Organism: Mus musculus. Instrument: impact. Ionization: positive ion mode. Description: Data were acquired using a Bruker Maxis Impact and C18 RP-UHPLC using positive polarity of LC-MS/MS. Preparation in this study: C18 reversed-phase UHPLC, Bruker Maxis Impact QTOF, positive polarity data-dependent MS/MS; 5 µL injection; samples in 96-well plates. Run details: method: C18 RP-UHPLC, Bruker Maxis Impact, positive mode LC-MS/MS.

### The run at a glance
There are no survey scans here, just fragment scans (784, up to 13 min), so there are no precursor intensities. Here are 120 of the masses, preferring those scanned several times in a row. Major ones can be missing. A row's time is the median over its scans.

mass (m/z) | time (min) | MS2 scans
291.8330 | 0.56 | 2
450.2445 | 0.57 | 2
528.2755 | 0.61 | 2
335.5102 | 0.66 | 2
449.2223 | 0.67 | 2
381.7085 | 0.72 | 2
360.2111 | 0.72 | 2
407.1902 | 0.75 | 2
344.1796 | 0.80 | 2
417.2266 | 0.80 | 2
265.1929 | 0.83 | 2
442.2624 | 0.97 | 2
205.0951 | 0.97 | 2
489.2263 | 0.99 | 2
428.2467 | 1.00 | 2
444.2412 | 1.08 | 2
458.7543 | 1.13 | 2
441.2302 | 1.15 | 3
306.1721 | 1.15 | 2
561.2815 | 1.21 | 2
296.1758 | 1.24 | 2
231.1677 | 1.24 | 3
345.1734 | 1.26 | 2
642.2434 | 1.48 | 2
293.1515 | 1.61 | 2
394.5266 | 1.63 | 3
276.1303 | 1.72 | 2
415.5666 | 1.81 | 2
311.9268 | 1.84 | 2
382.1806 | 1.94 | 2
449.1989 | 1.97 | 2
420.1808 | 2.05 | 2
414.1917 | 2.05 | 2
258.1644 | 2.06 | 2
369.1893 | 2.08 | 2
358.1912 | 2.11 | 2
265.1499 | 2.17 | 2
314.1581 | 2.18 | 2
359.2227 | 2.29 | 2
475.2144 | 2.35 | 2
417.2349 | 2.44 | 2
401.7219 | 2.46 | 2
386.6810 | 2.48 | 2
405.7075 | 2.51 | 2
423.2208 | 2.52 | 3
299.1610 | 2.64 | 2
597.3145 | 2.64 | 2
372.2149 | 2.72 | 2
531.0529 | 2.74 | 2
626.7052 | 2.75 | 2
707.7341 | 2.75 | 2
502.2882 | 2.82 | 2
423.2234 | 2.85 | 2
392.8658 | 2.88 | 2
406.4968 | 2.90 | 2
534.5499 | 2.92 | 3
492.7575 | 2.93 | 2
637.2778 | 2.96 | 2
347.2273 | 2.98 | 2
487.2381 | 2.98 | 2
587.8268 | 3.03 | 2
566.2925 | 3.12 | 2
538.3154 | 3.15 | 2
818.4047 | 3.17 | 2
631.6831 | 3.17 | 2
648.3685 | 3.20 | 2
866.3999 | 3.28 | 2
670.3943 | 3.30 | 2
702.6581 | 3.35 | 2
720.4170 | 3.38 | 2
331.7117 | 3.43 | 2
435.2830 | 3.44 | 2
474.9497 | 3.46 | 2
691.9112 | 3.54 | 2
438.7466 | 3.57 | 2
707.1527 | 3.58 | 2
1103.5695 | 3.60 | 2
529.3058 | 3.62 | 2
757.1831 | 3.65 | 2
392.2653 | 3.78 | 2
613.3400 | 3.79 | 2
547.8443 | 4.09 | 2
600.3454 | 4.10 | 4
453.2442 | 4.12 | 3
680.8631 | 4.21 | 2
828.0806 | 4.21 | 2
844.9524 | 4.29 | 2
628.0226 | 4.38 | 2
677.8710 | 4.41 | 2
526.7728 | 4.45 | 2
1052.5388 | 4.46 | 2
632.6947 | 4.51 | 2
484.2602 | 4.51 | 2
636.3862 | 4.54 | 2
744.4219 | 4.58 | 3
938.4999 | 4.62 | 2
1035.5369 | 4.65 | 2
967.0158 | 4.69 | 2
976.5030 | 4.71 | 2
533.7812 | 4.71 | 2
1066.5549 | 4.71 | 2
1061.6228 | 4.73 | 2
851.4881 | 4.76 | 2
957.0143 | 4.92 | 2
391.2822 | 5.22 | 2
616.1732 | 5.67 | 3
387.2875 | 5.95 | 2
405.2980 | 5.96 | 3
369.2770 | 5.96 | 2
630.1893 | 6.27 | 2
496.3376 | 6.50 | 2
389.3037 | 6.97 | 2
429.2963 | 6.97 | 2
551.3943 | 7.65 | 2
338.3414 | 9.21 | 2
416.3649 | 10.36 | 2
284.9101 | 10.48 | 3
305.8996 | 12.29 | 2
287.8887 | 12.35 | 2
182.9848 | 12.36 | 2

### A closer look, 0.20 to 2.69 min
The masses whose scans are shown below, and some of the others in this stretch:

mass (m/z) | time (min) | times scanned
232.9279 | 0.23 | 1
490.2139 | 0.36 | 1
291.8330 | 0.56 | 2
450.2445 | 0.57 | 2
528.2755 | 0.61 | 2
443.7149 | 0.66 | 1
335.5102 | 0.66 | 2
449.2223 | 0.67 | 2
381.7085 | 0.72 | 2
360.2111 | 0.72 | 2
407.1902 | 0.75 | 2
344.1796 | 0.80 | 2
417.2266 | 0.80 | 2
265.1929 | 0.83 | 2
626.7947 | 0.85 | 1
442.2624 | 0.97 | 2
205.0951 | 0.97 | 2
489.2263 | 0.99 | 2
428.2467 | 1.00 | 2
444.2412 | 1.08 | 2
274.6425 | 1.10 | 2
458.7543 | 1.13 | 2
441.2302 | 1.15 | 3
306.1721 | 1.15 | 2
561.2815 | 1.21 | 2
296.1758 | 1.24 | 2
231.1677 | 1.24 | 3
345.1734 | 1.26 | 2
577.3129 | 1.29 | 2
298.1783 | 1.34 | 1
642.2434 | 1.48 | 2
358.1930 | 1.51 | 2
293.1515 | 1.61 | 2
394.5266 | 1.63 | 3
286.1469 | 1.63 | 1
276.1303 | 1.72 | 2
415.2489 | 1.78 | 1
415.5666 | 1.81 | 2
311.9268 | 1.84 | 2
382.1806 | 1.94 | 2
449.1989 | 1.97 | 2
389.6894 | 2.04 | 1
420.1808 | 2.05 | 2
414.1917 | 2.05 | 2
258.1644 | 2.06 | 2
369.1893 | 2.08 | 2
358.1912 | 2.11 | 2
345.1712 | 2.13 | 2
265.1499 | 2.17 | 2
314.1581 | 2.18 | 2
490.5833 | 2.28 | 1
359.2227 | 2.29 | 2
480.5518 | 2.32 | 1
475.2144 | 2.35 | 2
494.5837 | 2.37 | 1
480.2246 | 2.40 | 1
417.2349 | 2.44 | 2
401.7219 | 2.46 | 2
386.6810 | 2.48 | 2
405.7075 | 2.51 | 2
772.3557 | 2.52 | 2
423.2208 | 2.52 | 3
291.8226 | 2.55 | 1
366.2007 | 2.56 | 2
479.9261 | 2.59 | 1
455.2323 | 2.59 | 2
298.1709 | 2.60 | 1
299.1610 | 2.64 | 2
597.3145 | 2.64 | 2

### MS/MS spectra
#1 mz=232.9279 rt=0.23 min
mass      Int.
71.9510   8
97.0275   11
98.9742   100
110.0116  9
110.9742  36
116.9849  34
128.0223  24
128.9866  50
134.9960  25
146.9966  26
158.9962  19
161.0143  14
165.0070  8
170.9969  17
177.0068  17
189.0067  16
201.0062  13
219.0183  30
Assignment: Reads as inorganic or metal-containing ion. This scan alone may not settle the call. (p = 0.68)

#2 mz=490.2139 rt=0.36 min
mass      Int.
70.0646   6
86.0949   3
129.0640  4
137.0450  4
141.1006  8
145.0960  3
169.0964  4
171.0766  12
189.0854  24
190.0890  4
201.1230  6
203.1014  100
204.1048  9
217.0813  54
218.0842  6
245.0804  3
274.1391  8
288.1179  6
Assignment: Best ion formula, uncertain: C19H32N5O10+. (p = 0.69).
Annotated peaks: 217.0813 = C8H13N2O5+ | 203.1014 = C8H15N2O4+ | 201.1230 = C9H17N2O3+ | 189.0854 = C7H13N2O4+ | 171.0766 = C10H9N3+• | 169.0964 = C8H13N2O2+ | 141.1006 = C7H13N2O+ | 70.0646 = C4H8N+

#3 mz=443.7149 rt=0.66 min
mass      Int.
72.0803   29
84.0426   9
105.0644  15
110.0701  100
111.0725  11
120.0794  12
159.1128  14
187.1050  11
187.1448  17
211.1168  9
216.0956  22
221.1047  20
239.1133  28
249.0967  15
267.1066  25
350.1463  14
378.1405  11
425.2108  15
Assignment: Fragments with one fitting formula: 105.0644 C3H9N2O2+, 72.0803 C4H10N+.

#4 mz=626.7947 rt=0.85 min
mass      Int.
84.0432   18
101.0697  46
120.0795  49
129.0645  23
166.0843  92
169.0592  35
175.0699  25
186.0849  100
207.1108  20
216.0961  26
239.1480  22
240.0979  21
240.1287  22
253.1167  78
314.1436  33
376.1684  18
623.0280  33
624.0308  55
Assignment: Fragments with one fitting formula: 129.0645 C5H9N2O2+, 101.0697 C4H9N2O+, 84.0432 C4H6NO+. Often a marker: 84.0432 (glutamate or glutamine fragment); isomers are possible.

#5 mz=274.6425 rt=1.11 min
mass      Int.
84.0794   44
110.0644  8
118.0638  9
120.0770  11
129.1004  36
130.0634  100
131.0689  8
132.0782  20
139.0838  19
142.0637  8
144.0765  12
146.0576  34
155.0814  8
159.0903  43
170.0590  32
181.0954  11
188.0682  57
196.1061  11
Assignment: Unassigned.

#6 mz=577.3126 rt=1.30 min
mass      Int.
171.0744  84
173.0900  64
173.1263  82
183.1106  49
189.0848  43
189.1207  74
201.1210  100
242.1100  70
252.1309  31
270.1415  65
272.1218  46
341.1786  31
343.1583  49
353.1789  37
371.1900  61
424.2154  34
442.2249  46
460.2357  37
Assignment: Likely CC(NC(=O)C(NC(=O)C(CO)NC(=O)C(NC(=O)C(N)C(C)C)C(C)O)C(C)O)C(=O)NC(C(=O)O)C(C)C or a close isomer (C24H44N6O10, [M+H]+). (p = 0.71).
Annotated peaks: 460.2357 = C19H34N5O8+ | 442.2249 = C19H32N5O7+ | 424.2154 = C18H34NO10+ | 272.1218 = C11H18N3O5+ | 270.1415 = C12H20N3O4+ | 201.1210 = C9H17N2O3+ | 189.1207 = C8H17N2O3+ | 189.0848 = C7H13N2O4+ | 183.1106 = C9H15N2O2+ | 173.1263 = C8H17N2O2+ | 173.0900 = C7H13N2O3+ | 171.0744 = C7H11N2O3+

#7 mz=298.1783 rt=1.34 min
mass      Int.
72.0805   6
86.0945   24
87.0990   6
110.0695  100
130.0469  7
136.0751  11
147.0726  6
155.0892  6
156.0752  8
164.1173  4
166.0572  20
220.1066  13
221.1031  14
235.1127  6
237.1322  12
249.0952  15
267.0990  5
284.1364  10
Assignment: Fragments with one fitting formula: 136.0751 C8H10NO+, 86.0945 C5H12N+, 72.0805 C4H10N+. Often a marker: 86.0945 (leucine or isoleucine immonium); isomers are possible.

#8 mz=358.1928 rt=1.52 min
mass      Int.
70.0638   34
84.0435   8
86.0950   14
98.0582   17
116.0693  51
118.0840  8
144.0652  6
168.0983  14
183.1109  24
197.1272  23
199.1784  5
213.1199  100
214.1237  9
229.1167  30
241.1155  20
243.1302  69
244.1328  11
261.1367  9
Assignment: Best ion formula, uncertain: C16H28N3O6+. This scan alone may not settle the call. (p = 0.72).
Annotated peaks: 243.1302 = C11H19N2O4+ | 241.1155 = C11H17N2O4+ | 229.1167 = C10H17N2O4+ | 199.1784 = C11H23N2O+ | 197.1272 = C10H17N2O2+ | 183.1109 = C9H15N2O2+ | 144.0652 = C6H10NO3+ | 116.0693 = C5H10NO2+ | 98.0582 = C5H8NO+ | 86.0950 = C5H12N+ | 84.0435 = C4H6NO+ | 70.0638 = C4H8N+

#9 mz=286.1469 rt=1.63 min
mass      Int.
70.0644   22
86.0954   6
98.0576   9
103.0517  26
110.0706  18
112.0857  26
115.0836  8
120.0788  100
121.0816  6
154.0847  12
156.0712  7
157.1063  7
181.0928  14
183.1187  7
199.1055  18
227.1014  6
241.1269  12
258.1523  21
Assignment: Neutral losses: CO to 258.1523. Fragments with one fitting formula: 86.0954 C5H12N+, 70.0644 C4H8N+. Often a marker: 70.0644 (proline immonium); isomers are possible.

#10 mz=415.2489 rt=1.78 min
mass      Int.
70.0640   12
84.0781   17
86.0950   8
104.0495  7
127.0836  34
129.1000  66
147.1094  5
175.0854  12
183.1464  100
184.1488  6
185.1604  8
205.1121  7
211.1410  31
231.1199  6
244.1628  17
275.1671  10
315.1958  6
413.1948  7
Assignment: Fragments with one fitting formula: 104.0495 C7H6N+, 86.0950 C5H12N+, 70.0640 C4H8N+.

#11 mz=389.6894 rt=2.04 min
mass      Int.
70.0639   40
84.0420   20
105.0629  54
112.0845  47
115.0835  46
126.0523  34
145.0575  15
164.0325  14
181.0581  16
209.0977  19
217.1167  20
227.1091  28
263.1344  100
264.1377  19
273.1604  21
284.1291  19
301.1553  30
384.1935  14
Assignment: Fragments with one fitting formula: 70.0639 C4H8N+. Often a marker: 70.0639 (proline immonium); isomers are possible.

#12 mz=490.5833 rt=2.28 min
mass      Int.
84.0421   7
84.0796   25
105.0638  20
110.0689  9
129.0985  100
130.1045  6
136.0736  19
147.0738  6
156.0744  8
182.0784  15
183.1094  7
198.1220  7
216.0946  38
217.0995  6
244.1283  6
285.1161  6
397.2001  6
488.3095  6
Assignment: Fragments with one fitting formula: 105.0638 C3H9N2O2+, 84.0796 C5H10N+. Often a marker: 84.0796 (lysine or pipecolate immonium); isomers are possible.

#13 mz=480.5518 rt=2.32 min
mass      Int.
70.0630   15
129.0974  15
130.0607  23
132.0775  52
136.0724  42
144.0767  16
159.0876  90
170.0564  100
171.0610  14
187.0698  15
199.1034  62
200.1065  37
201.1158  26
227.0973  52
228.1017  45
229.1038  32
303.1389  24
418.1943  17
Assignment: Unknown.

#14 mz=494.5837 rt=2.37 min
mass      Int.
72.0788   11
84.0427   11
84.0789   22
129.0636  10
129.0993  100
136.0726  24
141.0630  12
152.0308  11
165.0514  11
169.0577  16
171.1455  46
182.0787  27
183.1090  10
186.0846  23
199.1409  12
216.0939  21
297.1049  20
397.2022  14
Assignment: Fragments with one fitting formula: 84.0789 C5H10N+. Often a marker: 84.0789 (lysine or pipecolate immonium); isomers are possible.

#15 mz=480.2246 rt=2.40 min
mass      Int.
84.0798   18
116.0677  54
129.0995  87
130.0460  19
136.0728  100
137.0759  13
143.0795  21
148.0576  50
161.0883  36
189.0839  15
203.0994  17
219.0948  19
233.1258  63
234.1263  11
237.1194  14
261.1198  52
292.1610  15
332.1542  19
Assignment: Fragments with one fitting formula: 84.0798 C5H10N+. Often a marker: 84.0798 (lysine or pipecolate immonium); isomers are possible.

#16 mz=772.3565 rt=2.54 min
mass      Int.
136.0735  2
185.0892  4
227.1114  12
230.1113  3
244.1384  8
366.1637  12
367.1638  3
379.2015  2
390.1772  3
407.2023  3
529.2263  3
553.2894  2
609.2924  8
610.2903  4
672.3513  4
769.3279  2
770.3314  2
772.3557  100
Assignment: Ion C35H50N9O11+, likely [M+H]+ of C35H49N9O11; structure open. This scan alone may not settle the call. (p = 0.79).
Annotated peaks: 772.3557 = C35H50N9O11+ (precursor) | 244.1384 = C9H18N5O3+
Ranked candidates for C35H49N9O11 [M+H]+: N=C(N)NCCCC(NC(=O)C(N)CO)C(=O)NC(Cc1ccc(O)cc1)C(=O)N1CCCC1C(=O)NC(CO)C(=O)NC(Cc1ccc(O)cc1)C(=O)O (in silico) (0.16) | not listed (0.84)

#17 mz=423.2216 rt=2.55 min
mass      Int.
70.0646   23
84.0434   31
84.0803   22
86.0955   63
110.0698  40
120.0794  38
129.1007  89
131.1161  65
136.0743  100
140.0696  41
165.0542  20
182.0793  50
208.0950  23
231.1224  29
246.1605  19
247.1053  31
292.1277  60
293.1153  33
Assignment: Tentatively Leu-Gln-Tyr, CC(C)CC(N)C(=O)NC(CCC(N)=O)C(=O)NC(Cc1ccc(O)cc1)C(=O)O or a related isomer (C20H30N4O6, [M+H]+). (p = 0.52).
Annotated peaks: 292.1277 = C14H18N3O4+ | 247.1053 = C13H15N2O3+ | 246.1605 = C16H22O2+• | 231.1224 = C12H15N4O+ | 208.0950 = C11H14NO3+ | 182.0793 = C9H12NO3+ | 165.0542 = C9H9O3+ | 140.0696 = C7H10NO2+ | 136.0743 = C8H10NO+ | 131.1161 = C6H15N2O+ | 110.0698 = C5H8N3+ | 86.0955 = C5H12N+ | 84.0803 = C5H10N+ | 84.0434 = C4H6NO+ | 70.0646 = C4H8N+
Ranked candidates for C20H30N4O6 [M+H]+: Leu-Gln-Tyr, CC(C)CC(N)C(=O)NC(CCC(N)=O)C(=O)NC(Cc1ccc(O)cc1)C(=O)O (0.08) | Ile-Gln-Tyr, CCC(C)C(N)C(=O)NC(CCC(N)=O)C(=O)NC(Cc1ccc(O)cc1)C(=O)O (0.04) | not listed (0.88)

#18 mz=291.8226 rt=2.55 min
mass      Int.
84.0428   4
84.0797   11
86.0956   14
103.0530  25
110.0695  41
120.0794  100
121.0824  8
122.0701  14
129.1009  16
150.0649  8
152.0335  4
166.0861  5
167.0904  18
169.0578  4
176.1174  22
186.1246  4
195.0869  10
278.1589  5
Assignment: Fragments with one fitting formula: 86.0956 C5H12N+, 84.0797 C5H10N+.

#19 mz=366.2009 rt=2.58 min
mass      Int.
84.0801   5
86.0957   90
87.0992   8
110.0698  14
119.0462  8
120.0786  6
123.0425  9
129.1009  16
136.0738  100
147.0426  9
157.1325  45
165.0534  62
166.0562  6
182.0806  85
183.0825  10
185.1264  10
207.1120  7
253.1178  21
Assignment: Ion C18H28N3O5+, likely [M+H]+ of C18H27N3O5; structure open. (p = 0.99).
Annotated peaks: 253.1178 = C12H17N2O4+ | 207.1120 = C11H15N2O2+ | 185.1264 = C9H17N2O2+ | 182.0806 = C9H12NO3+ | 165.0534 = C9H9O3+ | 157.1325 = C8H17N2O+ | 147.0426 = C9H7O2+ | 136.0738 = C8H10NO+ | 123.0425 = C7H7O2+ | 110.0698 = C5H8N3+ | 86.0957 = C5H12N+ | 84.0801 = C5H10N+
Ranked candidates for C18H27N3O5 [M+H]+: Ile-Ala-Tyr, CCC(C)C(N)C(=O)NC(C)C(=O)NC(Cc1ccc(O)cc1)C(=O)O (0.07) | Leu-Ala-Tyr, CC(C)CC(N)C(=O)NC(C)C(=O)NC(Cc1ccc(O)cc1)C(=O)O (0.06) | not listed (0.87)

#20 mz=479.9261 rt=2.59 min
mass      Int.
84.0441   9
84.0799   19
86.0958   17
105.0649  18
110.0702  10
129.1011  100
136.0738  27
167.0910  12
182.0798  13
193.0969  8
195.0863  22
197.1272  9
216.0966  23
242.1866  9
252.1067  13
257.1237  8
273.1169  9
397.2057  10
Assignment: Fragments with one fitting formula: 86.0958 C5H12N+, 84.0799 C5H10N+, 84.0441 C4H6NO+. Often a marker: 86.0958 (leucine or isoleucine immonium), 84.0799 (lysine or pipecolate immonium); isomers are possible.

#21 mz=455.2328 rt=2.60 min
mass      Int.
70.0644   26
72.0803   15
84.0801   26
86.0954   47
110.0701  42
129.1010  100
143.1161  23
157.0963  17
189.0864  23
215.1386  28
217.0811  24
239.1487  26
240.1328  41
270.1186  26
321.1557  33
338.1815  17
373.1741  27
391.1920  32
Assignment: Fragments with one fitting formula: 86.0954 C5H12N+, 84.0801 C5H10N+, 72.0803 C4H10N+, 70.0644 C4H8N+. Often a marker: 86.0954 (leucine or isoleucine immonium), 84.0801 (lysine or pipecolate immonium), 70.0644 (proline immonium); isomers are possible.

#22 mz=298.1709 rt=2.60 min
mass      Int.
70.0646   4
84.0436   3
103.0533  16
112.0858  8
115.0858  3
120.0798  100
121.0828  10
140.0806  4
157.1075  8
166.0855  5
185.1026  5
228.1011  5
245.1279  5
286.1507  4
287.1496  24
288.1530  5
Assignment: No annotation.

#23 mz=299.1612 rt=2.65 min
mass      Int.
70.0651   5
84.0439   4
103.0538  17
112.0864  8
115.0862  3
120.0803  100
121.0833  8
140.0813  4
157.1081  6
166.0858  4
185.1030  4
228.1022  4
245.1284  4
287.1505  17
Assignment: Fragments with one fitting formula: 103.0538 C8H7+.

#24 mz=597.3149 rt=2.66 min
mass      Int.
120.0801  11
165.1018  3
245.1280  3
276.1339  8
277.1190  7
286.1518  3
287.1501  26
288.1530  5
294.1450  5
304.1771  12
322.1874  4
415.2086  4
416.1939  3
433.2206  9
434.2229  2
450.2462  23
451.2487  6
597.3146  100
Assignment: Candidate ion formulas, none certain: C33H45N2O8+, score 0.15.

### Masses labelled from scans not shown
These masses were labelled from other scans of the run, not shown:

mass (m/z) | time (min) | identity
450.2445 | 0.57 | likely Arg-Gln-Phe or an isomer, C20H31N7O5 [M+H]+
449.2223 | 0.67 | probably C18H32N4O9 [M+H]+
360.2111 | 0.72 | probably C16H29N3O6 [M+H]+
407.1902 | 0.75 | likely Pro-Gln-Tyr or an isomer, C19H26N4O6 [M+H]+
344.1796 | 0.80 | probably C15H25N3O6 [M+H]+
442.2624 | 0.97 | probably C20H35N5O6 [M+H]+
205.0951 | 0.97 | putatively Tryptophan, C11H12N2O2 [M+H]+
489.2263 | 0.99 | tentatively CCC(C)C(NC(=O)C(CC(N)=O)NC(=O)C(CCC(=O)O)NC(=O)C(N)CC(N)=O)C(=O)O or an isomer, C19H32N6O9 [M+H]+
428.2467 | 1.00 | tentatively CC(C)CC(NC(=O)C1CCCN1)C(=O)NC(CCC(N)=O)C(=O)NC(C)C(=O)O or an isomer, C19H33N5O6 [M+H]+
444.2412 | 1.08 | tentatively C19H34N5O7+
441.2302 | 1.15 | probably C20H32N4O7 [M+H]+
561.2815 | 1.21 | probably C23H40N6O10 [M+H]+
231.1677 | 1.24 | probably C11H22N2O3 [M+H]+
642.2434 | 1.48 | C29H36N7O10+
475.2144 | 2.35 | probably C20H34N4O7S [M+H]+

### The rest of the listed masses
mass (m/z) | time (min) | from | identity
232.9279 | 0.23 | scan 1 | probably an inorganic or metal-containing ion
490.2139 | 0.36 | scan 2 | tentatively C19H32N5O10+
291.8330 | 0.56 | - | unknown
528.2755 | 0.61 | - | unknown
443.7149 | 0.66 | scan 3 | unknown
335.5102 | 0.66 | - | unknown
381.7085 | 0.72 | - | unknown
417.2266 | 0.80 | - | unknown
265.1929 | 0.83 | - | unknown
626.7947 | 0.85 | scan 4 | unknown
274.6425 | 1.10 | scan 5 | unknown
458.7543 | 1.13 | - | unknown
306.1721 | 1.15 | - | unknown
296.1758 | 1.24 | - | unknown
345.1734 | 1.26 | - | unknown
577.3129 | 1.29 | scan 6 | likely CC(NC(=O)C(NC(=O)C(CO)NC(=O)C(NC(=O)C(N)C(C)C)C(C)O)C(C)O)C(=O)NC(C(=O)O)C(C)C or an isomer, C24H44N6O10 [M+H]+
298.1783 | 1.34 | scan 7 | unknown
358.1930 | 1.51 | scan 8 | tentatively C16H28N3O6+
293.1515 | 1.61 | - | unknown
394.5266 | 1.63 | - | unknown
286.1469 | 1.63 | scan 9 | unknown
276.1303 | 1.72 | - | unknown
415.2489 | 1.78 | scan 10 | unknown
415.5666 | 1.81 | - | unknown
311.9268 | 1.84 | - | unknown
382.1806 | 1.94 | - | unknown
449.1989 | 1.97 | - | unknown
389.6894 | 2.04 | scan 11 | unknown
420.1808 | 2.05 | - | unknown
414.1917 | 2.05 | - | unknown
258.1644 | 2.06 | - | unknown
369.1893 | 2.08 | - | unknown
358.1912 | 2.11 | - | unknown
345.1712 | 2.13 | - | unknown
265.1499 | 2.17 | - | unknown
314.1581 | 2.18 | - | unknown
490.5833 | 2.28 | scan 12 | unknown
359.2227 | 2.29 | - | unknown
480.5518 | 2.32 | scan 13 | unknown
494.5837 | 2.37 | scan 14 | unknown
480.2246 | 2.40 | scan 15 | unknown
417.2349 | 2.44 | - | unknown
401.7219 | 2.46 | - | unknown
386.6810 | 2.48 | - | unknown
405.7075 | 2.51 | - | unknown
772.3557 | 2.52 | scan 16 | probably C35H49N9O11 [M+H]+
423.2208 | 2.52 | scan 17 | tentatively Leu-Gln-Tyr or an isomer, C20H30N4O6 [M+H]+
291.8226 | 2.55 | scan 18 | unknown
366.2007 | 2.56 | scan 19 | probably C18H27N3O5 [M+H]+
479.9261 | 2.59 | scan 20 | unknown
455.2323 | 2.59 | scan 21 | unknown
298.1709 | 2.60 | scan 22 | unknown
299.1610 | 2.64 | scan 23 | unknown
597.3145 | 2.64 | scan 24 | unknown